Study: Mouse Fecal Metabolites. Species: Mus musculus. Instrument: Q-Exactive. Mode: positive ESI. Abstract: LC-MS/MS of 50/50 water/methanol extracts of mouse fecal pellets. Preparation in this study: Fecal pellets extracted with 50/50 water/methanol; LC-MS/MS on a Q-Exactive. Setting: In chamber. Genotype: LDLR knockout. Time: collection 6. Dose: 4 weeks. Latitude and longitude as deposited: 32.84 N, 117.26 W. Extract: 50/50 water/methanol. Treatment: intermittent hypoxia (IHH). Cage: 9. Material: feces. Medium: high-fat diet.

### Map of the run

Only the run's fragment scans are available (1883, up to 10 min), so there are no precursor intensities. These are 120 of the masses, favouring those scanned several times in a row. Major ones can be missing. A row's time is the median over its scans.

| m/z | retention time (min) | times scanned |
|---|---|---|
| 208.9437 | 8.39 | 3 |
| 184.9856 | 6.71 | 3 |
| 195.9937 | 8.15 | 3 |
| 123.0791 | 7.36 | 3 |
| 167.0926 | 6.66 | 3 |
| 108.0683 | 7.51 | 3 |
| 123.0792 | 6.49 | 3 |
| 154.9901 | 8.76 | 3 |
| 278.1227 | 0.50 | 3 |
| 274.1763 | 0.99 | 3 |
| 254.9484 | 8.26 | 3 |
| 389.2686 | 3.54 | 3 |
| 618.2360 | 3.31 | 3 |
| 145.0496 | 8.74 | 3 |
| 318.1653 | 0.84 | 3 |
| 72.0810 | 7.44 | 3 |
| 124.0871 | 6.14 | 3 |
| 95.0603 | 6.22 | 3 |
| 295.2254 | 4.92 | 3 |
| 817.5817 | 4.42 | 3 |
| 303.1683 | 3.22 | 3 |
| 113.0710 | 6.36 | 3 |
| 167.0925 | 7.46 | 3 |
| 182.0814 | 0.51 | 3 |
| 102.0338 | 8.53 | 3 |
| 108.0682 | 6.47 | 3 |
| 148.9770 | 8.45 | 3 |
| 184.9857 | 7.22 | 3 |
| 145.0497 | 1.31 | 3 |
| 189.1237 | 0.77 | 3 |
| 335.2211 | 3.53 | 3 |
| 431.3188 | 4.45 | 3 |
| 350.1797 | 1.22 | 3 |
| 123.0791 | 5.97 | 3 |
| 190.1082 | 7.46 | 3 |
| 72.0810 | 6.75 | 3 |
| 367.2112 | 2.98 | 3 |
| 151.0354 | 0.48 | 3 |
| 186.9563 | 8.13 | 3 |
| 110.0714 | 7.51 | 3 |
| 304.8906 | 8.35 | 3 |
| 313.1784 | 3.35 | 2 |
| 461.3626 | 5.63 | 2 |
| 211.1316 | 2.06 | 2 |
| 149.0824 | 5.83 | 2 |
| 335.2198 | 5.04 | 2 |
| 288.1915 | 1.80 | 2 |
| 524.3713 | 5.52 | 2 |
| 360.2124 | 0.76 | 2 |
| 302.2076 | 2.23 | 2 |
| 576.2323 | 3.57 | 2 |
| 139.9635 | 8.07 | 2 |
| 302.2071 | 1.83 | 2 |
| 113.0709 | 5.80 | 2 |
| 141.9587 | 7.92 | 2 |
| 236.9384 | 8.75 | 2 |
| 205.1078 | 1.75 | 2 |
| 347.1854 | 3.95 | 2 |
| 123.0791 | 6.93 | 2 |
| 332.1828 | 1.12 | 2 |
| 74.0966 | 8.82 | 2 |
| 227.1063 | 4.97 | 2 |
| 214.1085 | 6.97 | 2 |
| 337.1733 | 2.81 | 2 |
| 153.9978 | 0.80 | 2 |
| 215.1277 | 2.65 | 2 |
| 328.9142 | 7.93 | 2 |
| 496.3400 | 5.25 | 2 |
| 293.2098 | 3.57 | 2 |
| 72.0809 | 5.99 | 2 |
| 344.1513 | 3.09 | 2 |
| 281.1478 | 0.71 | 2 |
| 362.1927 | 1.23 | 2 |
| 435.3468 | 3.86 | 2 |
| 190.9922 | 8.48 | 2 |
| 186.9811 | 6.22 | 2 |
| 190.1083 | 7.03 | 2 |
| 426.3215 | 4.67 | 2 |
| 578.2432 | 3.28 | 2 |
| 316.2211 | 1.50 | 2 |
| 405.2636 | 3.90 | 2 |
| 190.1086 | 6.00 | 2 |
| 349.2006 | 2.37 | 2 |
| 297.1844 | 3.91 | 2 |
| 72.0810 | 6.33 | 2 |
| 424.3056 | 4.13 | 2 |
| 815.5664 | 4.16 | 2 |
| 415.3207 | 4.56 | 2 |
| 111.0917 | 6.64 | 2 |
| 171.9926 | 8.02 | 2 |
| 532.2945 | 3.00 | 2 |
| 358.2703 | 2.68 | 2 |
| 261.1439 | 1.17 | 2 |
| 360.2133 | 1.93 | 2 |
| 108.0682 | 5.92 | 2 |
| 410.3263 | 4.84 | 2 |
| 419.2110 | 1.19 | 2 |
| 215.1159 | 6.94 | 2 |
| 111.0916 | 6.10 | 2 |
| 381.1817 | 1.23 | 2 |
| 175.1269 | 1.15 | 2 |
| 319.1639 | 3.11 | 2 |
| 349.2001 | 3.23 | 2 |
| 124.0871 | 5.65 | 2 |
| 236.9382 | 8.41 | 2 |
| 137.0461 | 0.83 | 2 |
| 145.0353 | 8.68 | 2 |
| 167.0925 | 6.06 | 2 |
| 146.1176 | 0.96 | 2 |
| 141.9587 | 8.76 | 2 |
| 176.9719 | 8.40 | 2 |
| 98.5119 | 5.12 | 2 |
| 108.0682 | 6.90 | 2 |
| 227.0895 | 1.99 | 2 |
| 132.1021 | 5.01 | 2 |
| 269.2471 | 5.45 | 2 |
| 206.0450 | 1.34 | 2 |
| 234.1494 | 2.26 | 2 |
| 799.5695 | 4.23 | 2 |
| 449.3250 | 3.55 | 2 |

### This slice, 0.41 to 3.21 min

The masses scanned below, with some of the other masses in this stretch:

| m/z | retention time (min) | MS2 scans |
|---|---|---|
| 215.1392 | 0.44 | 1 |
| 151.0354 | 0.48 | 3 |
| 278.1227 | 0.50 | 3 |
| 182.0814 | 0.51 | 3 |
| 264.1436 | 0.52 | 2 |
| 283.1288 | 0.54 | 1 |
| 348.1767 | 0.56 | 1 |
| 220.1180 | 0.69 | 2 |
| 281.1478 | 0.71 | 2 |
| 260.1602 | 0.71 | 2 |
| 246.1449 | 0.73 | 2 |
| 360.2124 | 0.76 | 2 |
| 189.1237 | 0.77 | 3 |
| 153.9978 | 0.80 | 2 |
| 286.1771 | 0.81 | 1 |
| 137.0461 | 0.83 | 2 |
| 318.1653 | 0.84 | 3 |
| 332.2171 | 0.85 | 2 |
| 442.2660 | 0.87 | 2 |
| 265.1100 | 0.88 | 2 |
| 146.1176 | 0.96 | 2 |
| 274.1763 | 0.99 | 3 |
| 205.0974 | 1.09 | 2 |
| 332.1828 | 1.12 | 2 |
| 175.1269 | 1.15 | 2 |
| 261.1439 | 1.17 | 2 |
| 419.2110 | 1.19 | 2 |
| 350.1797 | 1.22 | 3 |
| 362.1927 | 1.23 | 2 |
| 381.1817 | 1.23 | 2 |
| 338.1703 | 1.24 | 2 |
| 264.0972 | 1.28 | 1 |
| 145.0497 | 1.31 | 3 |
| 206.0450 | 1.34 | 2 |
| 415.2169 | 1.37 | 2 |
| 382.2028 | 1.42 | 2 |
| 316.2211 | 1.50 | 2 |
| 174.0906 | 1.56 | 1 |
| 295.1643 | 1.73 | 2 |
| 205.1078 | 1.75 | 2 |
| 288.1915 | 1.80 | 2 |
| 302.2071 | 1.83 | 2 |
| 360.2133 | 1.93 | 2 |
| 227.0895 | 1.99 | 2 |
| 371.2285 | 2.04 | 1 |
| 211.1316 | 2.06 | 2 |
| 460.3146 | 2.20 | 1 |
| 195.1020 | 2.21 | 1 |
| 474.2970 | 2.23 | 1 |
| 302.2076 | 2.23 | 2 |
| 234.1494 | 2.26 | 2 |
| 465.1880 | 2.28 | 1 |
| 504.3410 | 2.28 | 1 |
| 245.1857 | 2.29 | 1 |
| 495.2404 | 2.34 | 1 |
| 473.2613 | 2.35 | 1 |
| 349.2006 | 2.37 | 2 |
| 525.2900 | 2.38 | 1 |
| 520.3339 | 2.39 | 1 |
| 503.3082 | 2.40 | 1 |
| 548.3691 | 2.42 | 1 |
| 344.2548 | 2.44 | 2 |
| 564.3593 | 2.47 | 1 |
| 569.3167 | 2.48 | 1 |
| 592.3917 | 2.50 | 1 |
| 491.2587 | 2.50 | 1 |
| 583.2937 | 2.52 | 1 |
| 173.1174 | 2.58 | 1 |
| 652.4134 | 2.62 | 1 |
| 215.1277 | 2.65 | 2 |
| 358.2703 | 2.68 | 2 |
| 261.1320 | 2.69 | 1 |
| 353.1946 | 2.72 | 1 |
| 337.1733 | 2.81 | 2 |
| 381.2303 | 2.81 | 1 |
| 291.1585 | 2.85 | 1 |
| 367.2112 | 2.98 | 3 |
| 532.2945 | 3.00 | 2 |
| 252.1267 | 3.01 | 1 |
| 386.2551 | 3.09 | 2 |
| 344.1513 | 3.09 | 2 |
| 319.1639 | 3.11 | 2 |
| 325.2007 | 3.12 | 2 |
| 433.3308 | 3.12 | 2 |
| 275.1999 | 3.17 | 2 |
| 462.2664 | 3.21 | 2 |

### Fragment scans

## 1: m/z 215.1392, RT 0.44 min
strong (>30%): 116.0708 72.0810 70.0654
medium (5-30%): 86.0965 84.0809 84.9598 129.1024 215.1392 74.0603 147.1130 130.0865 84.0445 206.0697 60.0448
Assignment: Likely formula C10H18N2O3 ([M+H]+, ion C10H19N2O3+). Confidence 0.91. Likely class: Carboxylic acids and derivatives. A better scan would help confirm this.
Peaks: 215.1392 C10H19N2O3+ (precursor) | 147.1130 C6H15N2O2+ | 130.0865 C6H12NO2+ | 129.1024 C6H13N2O+ | 116.0708 C5H10NO2+ | 86.0965 C5H12N+ | 84.0809 C5H10N+ | 84.0445 C4H6NO+ | 74.0603 C3H8NO+ | 72.0810 C4H10N+ | 70.0654 C4H8N+ | 60.0448 C2H6NO+

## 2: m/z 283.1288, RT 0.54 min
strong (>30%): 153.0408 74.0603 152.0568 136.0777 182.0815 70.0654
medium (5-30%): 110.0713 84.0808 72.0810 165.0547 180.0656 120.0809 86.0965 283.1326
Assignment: The ion is C13H19N2O5+. Confidence 0.98. Likely class: Carboxylic acids and derivatives.
Peaks: 182.0815 C9H12NO3+ | 180.0656 C9H10NO3+ | 165.0547 C9H9O3+ | 120.0809 C8H10N+ | 86.0965 C5H12N+ | 84.0808 C5H10N+ | 74.0603 C3H8NO+ | 72.0810 C4H10N+ | 70.0654 C4H8N+

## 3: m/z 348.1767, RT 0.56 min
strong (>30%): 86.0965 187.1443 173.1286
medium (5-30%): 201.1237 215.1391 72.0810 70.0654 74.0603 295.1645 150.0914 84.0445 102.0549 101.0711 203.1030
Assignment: Likely formula C14H25N3O7 ([M+H]+, ion C14H26N3O7+). A better scan would help confirm this. Confidence 0.88.
Structure candidates for C14H25N3O7 [M+H]+, most likely first: Leu-Ser-Glu, CC(C)CC(N)C(=O)NC(CO)C(=O)NC(CCC(=O)O)C(=O)O 0.12 | none of these 0.88
Peaks: 215.1391 C10H19N2O3+ | 203.1030 C8H15N2O4+ | 201.1237 C9H17N2O3+ | 187.1443 C9H19N2O2+ | 173.1286 C8H17N2O2+ | 150.0914 C9H12NO+ | 102.0549 C4H8NO2+ | 101.0711 C4H9N2O+ | 86.0965 C5H12N+ | 84.0445 C4H6NO+ | 74.0603 C3H8NO+ | 72.0810 C4H10N+ | 70.0654 C4H8N+

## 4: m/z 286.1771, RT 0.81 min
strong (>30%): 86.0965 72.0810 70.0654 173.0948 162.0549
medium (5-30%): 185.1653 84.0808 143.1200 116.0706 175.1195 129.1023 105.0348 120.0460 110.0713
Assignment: Tentative composition C13H24N3O4+. A better scan would help confirm this. Confidence 0.60.
Structure candidates for C13H23N3O4 [M+H]+, most likely first: Gly-Ile-Pro, CCC(C)C(NC(=O)CN)C(=O)N1CCCC1C(=O)O 0.25 | none of these 0.75
Peaks: 185.1653 C10H21N2O+ | 173.0948 C10H11N3+• | 129.1023 C6H13N2O+ | 116.0706 C5H10NO2+ | 110.0713 C5H8N3+ | 105.0348 C7H5O+ | 86.0965 C5H12N+ | 84.0808 C5H10N+ | 72.0810 C4H10N+ | 70.0654 C4H8N+

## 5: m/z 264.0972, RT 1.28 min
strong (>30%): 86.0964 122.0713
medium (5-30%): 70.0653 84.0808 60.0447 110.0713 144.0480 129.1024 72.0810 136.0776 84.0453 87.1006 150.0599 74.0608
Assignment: Tentative composition C12H14N3O4+.

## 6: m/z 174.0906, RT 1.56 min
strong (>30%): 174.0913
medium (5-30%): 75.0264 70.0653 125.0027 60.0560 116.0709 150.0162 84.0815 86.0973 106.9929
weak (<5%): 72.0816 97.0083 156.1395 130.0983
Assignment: Tentative composition C11H12NO+. This spectrum alone may not be enough to confirm it.

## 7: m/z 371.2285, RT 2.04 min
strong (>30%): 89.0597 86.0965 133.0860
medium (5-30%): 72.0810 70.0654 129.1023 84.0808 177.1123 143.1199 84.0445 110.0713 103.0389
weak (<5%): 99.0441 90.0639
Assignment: Low-mass fragments fit 103.0389 C4H7O3+, 89.0597 C4H9O2+, 86.0965 C5H12N+, 84.0808 C5H10N+, 84.0445 C4H6NO+, 72.0810 C4H10N+, 70.0654 C4H8N+. Tentative formulas, best first: C17H31N4O5+, score 0.13. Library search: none.

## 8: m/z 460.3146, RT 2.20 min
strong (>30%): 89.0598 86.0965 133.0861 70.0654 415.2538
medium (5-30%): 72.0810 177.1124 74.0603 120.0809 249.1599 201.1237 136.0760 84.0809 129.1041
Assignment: Low-mass fragments fit 120.0809 C8H10N+, 89.0598 C4H9O2+, 86.0965 C5H12N+, 84.0809 C5H10N+, 74.0603 C3H8NO+, 72.0810 C4H10N+, 70.0654 C4H8N+. No confident formula. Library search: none.

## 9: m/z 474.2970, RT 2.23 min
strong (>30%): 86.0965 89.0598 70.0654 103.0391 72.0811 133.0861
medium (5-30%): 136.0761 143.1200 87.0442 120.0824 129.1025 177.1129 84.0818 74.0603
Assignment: Low-mass fragments fit 103.0391 C4H7O3+, 89.0598 C4H9O2+, 87.0442 C4H7O2+, 86.0965 C5H12N+, 84.0818 C5H10N+, 74.0603 C3H8NO+, 72.0811 C4H10N+, 70.0654 C4H8N+. No confident formula. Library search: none.

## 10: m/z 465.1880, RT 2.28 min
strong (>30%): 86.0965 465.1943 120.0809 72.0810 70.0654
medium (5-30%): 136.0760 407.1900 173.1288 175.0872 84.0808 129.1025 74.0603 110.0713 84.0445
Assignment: Low-mass fragments fit 120.0809 C8H10N+, 86.0965 C5H12N+, 84.0808 C5H10N+, 84.0445 C4H6NO+, 74.0603 C3H8NO+, 72.0810 C4H10N+, 70.0654 C4H8N+. No confident formula. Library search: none.

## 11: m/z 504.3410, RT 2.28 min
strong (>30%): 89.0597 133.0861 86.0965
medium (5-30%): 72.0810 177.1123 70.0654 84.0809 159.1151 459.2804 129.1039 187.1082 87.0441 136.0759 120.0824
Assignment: Tentative composition C22H50NO11+. Confidence 0.70.
Peaks: 459.2804 C20H43O11+ | 177.1123 C8H17O4+ | 133.0861 C6H13O3+ | 89.0597 C4H9O2+ | 87.0441 C4H7O2+

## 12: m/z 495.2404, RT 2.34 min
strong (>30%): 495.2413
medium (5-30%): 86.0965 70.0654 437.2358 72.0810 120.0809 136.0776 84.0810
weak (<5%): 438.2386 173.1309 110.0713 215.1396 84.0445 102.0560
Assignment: Tentative composition C23H35N4O8+. A better scan would help confirm this. Confidence 0.70.
Peaks: 495.2413 C23H35N4O8+ (precursor) | 215.1396 C10H19N2O3+ | 120.0809 C8H10N+ | 110.0713 C5H8N3+ | 102.0560 C4H8NO2+ | 86.0965 C5H12N+ | 84.0810 C5H10N+ | 84.0445 C4H6NO+ | 72.0810 C4H10N+ | 70.0654 C4H8N+

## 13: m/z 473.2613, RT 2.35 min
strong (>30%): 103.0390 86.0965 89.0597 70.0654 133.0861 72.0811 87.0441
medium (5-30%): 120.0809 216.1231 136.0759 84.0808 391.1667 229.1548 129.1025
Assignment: Low-mass fragments fit 120.0809 C8H10N+, 103.0390 C4H7O3+, 89.0597 C4H9O2+, 87.0441 C4H7O2+, 86.0965 C5H12N+, 84.0808 C5H10N+, 72.0811 C4H10N+, 70.0654 C4H8N+. No confident formula. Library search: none.

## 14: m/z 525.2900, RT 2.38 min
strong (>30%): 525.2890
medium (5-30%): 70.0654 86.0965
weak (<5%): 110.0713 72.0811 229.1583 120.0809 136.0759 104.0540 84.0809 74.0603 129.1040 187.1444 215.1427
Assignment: Low-mass fragments fit 120.0809 C8H10N+, 86.0965 C5H12N+, 84.0809 C5H10N+, 74.0603 C3H8NO+, 72.0811 C4H10N+, 70.0654 C4H8N+. No confident formula. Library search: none.

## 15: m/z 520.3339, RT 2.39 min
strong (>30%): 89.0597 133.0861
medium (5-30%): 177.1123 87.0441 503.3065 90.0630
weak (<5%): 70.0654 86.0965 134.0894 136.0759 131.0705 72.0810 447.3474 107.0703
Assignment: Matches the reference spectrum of undecaethylene glycol. Formula C22H46O12, ion [M+NH4]+, structure OCCOCCOCCOCCOCCOCCOCCOCCOCCOCCOCCO. Class: Organic oxygen compounds > Organooxygen compounds.
Peaks: 503.3065 C22H47O12+ | 177.1123 C8H17O4+ | 133.0861 C6H13O3+ | 131.0705 C6H11O3+ | 89.0597 C4H9O2+ | 87.0441 C4H7O2+

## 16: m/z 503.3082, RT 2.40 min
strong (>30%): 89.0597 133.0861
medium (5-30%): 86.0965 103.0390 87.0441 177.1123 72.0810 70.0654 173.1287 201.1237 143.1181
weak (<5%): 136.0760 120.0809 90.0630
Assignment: Comes out with scan 15, and the two masses fit one molecule, C22H46O12, as [M+NH4]+ there and [M+H]+ here. Going by this scan only: Low-mass fragments fit 103.0390 C4H7O3+, 89.0597 C4H9O2+, 87.0441 C4H7O2+, 86.0965 C5H12N+, 72.0810 C4H10N+, 70.0654 C4H8N+. No confident formula. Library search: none.

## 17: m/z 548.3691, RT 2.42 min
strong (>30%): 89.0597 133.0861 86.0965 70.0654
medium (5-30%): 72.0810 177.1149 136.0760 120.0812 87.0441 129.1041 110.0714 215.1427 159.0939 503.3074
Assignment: Low-mass fragments fit 120.0812 C8H10N+, 89.0597 C4H9O2+, 87.0441 C4H7O2+, 86.0965 C5H12N+, 72.0810 C4H10N+, 70.0654 C4H8N+. Tentative formulas, best first: C26H56NNaO7P+, score 0.11. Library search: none.

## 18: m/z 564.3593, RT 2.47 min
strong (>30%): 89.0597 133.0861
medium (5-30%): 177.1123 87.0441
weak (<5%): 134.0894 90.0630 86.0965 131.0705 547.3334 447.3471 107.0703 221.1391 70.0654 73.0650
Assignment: C24H50O13, seen as [M+NH4]+. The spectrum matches dodecaethylene glycol, C(CO)OCCOCCOCCOCCOCCOCCOCCOCCOCCOCCOCCO (MSI level 2). Class: Organic oxygen compounds / Organooxygen compounds.
Peaks: 547.3334 C24H51O13+ | 221.1391 C10H21O5+ | 177.1123 C8H17O4+ | 133.0861 C6H13O3+ | 131.0705 C6H11O3+ | 89.0597 C4H9O2+ | 87.0441 C4H7O2+ | 73.0650 C4H9O+

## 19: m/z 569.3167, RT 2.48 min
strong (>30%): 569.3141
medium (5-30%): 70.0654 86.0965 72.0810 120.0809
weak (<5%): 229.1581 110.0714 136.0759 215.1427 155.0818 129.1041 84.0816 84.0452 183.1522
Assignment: Comes out with scan 18, and the two masses fit one molecule, C24H50O13, as [M+NH4]+ there and [M+Na]+ here. From this scan alone: Low-mass fragments fit 120.0809 C8H10N+, 86.0965 C5H12N+, 84.0816 C5H10N+, 84.0452 C4H6NO+, 72.0810 C4H10N+, 70.0654 C4H8N+. No confident formula. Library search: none.

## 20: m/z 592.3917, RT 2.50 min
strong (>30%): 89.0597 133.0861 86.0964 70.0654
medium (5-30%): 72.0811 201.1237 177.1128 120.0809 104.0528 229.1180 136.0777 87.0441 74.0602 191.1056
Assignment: Low-mass fragments fit 120.0809 C8H10N+, 89.0597 C4H9O2+, 87.0441 C4H7O2+, 86.0964 C5H12N+, 74.0602 C3H8NO+, 72.0811 C4H10N+, 70.0654 C4H8N+. No confident formula. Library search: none.

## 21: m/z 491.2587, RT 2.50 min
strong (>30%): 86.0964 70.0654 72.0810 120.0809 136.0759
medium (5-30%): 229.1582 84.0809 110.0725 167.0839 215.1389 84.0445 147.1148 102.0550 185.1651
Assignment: Low-mass fragments fit 120.0809 C8H10N+, 102.0550 C4H8NO2+, 86.0964 C5H12N+, 84.0809 C5H10N+, 84.0445 C4H6NO+, 72.0810 C4H10N+, 70.0654 C4H8N+. No confident formula. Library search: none.

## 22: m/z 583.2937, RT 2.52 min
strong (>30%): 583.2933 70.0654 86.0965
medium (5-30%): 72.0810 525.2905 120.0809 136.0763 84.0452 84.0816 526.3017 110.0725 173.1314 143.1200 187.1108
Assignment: Low-mass fragments fit 120.0809 C8H10N+, 86.0965 C5H12N+, 84.0816 C5H10N+, 84.0452 C4H6NO+, 72.0810 C4H10N+, 70.0654 C4H8N+. No confident formula. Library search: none.

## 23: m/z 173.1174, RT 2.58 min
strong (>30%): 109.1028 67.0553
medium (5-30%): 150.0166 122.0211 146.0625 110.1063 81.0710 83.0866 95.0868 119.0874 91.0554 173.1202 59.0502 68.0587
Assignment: The ion is C9H17O3+. A better scan would help confirm this. Some main peaks are unassigned, so the spectrum may be mixed.

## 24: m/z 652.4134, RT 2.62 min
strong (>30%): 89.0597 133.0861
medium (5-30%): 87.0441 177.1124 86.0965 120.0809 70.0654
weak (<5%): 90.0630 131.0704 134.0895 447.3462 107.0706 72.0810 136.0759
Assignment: Tentative composition C28H62NO15+. Confidence 0.90. Likely class: Organooxygen compounds.
Peaks: 177.1124 C8H17O4+ | 133.0861 C6H13O3+ | 131.0704 C6H11O3+ | 89.0597 C4H9O2+ | 87.0441 C4H7O2+

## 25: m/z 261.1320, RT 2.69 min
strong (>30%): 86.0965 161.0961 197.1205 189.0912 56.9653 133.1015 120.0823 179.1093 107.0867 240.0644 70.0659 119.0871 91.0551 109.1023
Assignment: Low-mass fragments fit 133.1015 C10H13+, 109.1023 C8H13+, 107.0867 C8H11+, 91.0551 C7H7+, 86.0965 C5H12N+, 70.0659 C4H8N+. No confident formula. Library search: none.

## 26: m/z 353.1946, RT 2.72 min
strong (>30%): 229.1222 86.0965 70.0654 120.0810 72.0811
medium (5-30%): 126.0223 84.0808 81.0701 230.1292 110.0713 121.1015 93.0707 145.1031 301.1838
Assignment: Low-mass fragments fit 121.1015 C9H13+, 120.0810 C8H10N+, 93.0707 C7H9+, 86.0965 C5H12N+, 84.0808 C5H10N+, 81.0701 C6H9+, 72.0811 C4H10N+, 70.0654 C4H8N+. No confident formula. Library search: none.

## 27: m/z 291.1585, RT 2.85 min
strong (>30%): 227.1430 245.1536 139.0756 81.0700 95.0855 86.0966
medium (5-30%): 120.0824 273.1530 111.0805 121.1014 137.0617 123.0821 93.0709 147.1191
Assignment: Neutral losses: CH2O2 to 245.1536, CH2O2 + H2O to 227.1430. Low-mass fragments fit 121.1014 C9H13+, 95.0855 C7H11+, 93.0709 C7H9+, 86.0966 C5H12N+, 81.0700 C6H9+. No confident formula. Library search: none.

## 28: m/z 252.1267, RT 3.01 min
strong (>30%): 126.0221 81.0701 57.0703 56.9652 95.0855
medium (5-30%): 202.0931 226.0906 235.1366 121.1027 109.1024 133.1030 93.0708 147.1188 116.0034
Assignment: Tentative composition C10H22NO4S+. This ion alone may not settle the call. Confidence 0.81.
Peaks: 126.0221 C2H8NO3S+ | 109.1024 C8H13+ | 95.0855 C7H11+ | 93.0708 C7H9+ | 81.0701 C6H9+ | 57.0703 C4H9+

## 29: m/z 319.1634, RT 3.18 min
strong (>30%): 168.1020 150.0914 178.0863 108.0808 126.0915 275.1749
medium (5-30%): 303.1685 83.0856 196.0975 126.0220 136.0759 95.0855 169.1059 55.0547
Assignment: Tentative composition C17H23N2O4+. Confidence 0.72.
Peaks: 275.1749 C16H23N2O2+ | 196.0975 C10H14NO3+ | 178.0863 C10H12NO2+ | 168.1020 C9H14NO2+ | 150.0914 C9H12NO+ | 136.0759 C8H10NO+ | 126.0915 C7H12NO+ | 108.0808 C7H10N+ | 95.0855 C7H11+ | 83.0856 C6H11+ | 55.0547 C4H7+

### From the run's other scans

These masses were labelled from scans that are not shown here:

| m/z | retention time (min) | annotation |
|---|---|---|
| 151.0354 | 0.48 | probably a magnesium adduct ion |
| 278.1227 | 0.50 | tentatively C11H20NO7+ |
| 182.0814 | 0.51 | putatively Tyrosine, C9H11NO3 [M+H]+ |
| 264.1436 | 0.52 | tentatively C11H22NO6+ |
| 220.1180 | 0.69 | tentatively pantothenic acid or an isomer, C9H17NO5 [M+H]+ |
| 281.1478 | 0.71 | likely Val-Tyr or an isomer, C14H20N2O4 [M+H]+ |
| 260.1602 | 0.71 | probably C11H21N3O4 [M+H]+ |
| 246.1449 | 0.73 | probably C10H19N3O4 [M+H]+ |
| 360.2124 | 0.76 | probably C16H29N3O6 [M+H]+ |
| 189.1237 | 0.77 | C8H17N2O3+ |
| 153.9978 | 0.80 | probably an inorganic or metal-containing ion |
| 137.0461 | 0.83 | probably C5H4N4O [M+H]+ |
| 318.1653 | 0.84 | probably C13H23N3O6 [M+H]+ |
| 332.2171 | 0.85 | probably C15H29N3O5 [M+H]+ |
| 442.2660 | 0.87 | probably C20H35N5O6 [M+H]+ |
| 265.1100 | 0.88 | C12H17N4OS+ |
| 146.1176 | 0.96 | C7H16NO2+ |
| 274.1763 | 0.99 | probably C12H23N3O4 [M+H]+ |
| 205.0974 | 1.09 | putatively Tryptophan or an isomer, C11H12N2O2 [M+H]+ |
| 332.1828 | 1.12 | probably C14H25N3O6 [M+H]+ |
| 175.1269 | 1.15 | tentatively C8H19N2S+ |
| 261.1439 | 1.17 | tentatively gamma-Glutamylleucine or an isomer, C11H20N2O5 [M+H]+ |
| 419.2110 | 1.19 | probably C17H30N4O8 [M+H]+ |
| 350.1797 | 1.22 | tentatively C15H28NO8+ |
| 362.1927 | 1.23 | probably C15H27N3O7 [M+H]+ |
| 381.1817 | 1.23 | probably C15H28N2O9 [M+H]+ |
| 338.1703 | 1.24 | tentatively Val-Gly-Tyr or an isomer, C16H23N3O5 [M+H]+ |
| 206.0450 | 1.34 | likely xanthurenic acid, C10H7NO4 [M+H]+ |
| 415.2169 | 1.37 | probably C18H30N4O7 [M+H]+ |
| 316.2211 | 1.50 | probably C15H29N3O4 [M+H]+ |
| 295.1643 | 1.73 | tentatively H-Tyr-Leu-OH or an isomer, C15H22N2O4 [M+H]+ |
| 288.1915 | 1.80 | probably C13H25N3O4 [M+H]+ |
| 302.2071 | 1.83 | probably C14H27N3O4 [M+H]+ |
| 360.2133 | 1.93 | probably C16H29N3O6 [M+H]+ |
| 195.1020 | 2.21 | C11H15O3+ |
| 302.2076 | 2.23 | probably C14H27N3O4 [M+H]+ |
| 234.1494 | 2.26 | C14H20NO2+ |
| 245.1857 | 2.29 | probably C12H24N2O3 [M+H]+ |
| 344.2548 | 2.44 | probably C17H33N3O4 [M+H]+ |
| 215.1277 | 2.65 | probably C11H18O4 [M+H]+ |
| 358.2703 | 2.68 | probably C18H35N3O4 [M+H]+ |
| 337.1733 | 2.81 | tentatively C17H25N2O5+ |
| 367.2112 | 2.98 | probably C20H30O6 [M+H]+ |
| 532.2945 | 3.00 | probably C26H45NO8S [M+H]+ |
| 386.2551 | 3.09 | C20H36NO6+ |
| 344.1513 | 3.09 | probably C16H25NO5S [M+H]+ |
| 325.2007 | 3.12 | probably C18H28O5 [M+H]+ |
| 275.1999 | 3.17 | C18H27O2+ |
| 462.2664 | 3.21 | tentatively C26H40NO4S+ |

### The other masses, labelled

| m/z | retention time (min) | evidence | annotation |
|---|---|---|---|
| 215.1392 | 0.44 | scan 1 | probably C10H18N2O3 [M+H]+ |
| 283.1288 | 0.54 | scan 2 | C13H19N2O5+ |
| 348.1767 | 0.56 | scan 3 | probably C14H25N3O7 [M+H]+ |
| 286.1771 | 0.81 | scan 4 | tentatively C13H24N3O4+ |
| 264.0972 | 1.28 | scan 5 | tentatively C12H14N3O4+ |
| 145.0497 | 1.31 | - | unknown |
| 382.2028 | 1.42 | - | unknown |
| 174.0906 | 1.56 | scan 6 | tentatively C11H12NO+ |
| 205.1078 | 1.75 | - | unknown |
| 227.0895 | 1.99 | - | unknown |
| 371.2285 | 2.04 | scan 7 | unknown |
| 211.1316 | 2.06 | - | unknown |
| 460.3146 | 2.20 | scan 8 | unknown |
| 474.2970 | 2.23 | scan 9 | unknown |
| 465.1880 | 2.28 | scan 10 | unknown |
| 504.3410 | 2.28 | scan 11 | tentatively C22H50NO11+ |
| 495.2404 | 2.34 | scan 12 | tentatively C23H35N4O8+ |
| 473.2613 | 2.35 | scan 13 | unknown |
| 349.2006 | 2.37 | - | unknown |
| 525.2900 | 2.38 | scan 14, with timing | probably [M+Na]+ of the molecule that gives 520.3339 (putatively undecaethylene glycol), usually a lab contaminant |
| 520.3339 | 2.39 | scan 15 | putatively undecaethylene glycol, C22H46O12 [M+NH4]+, usually a lab contaminant |
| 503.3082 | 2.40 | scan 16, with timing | probably [M+H]+ of the molecule that gives 520.3339 (putatively undecaethylene glycol), usually a lab contaminant |
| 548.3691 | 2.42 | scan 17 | unknown |
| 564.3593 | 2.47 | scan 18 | putatively dodecaethylene glycol, C24H50O13 [M+NH4]+, usually a lab contaminant |
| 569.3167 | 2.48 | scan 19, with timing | probably [M+Na]+ of the molecule that gives 564.3593 (putatively dodecaethylene glycol), usually a lab contaminant |
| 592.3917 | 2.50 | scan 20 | unknown |
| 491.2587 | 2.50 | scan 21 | unknown |
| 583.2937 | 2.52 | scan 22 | unknown |
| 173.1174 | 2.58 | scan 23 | probably C9H17O3+ (the spectrum may be mixed) |
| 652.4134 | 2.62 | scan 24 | tentatively C28H62NO15+ |
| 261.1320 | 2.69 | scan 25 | unknown |
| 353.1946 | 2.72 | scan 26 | unknown |
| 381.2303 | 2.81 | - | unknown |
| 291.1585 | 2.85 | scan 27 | unknown |
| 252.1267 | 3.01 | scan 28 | tentatively C10H22NO4S+ |
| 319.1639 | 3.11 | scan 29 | tentatively C17H23N2O4+ |
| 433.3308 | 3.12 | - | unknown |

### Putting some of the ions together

- At 2.39 min, 3 masses probably come from one molecule, putatively undecaethylene glycol (C22H46O12), usually a lab contaminant: 520.3339 [M+NH4]+, 503.3082 [M+H]+ and 525.2900 [M+Na]+.
- At 2.47 min, 2 masses probably come from one molecule, putatively dodecaethylene glycol (C24H50O13), usually a lab contaminant: 564.3593 [M+NH4]+ and 569.3167 [M+Na]+.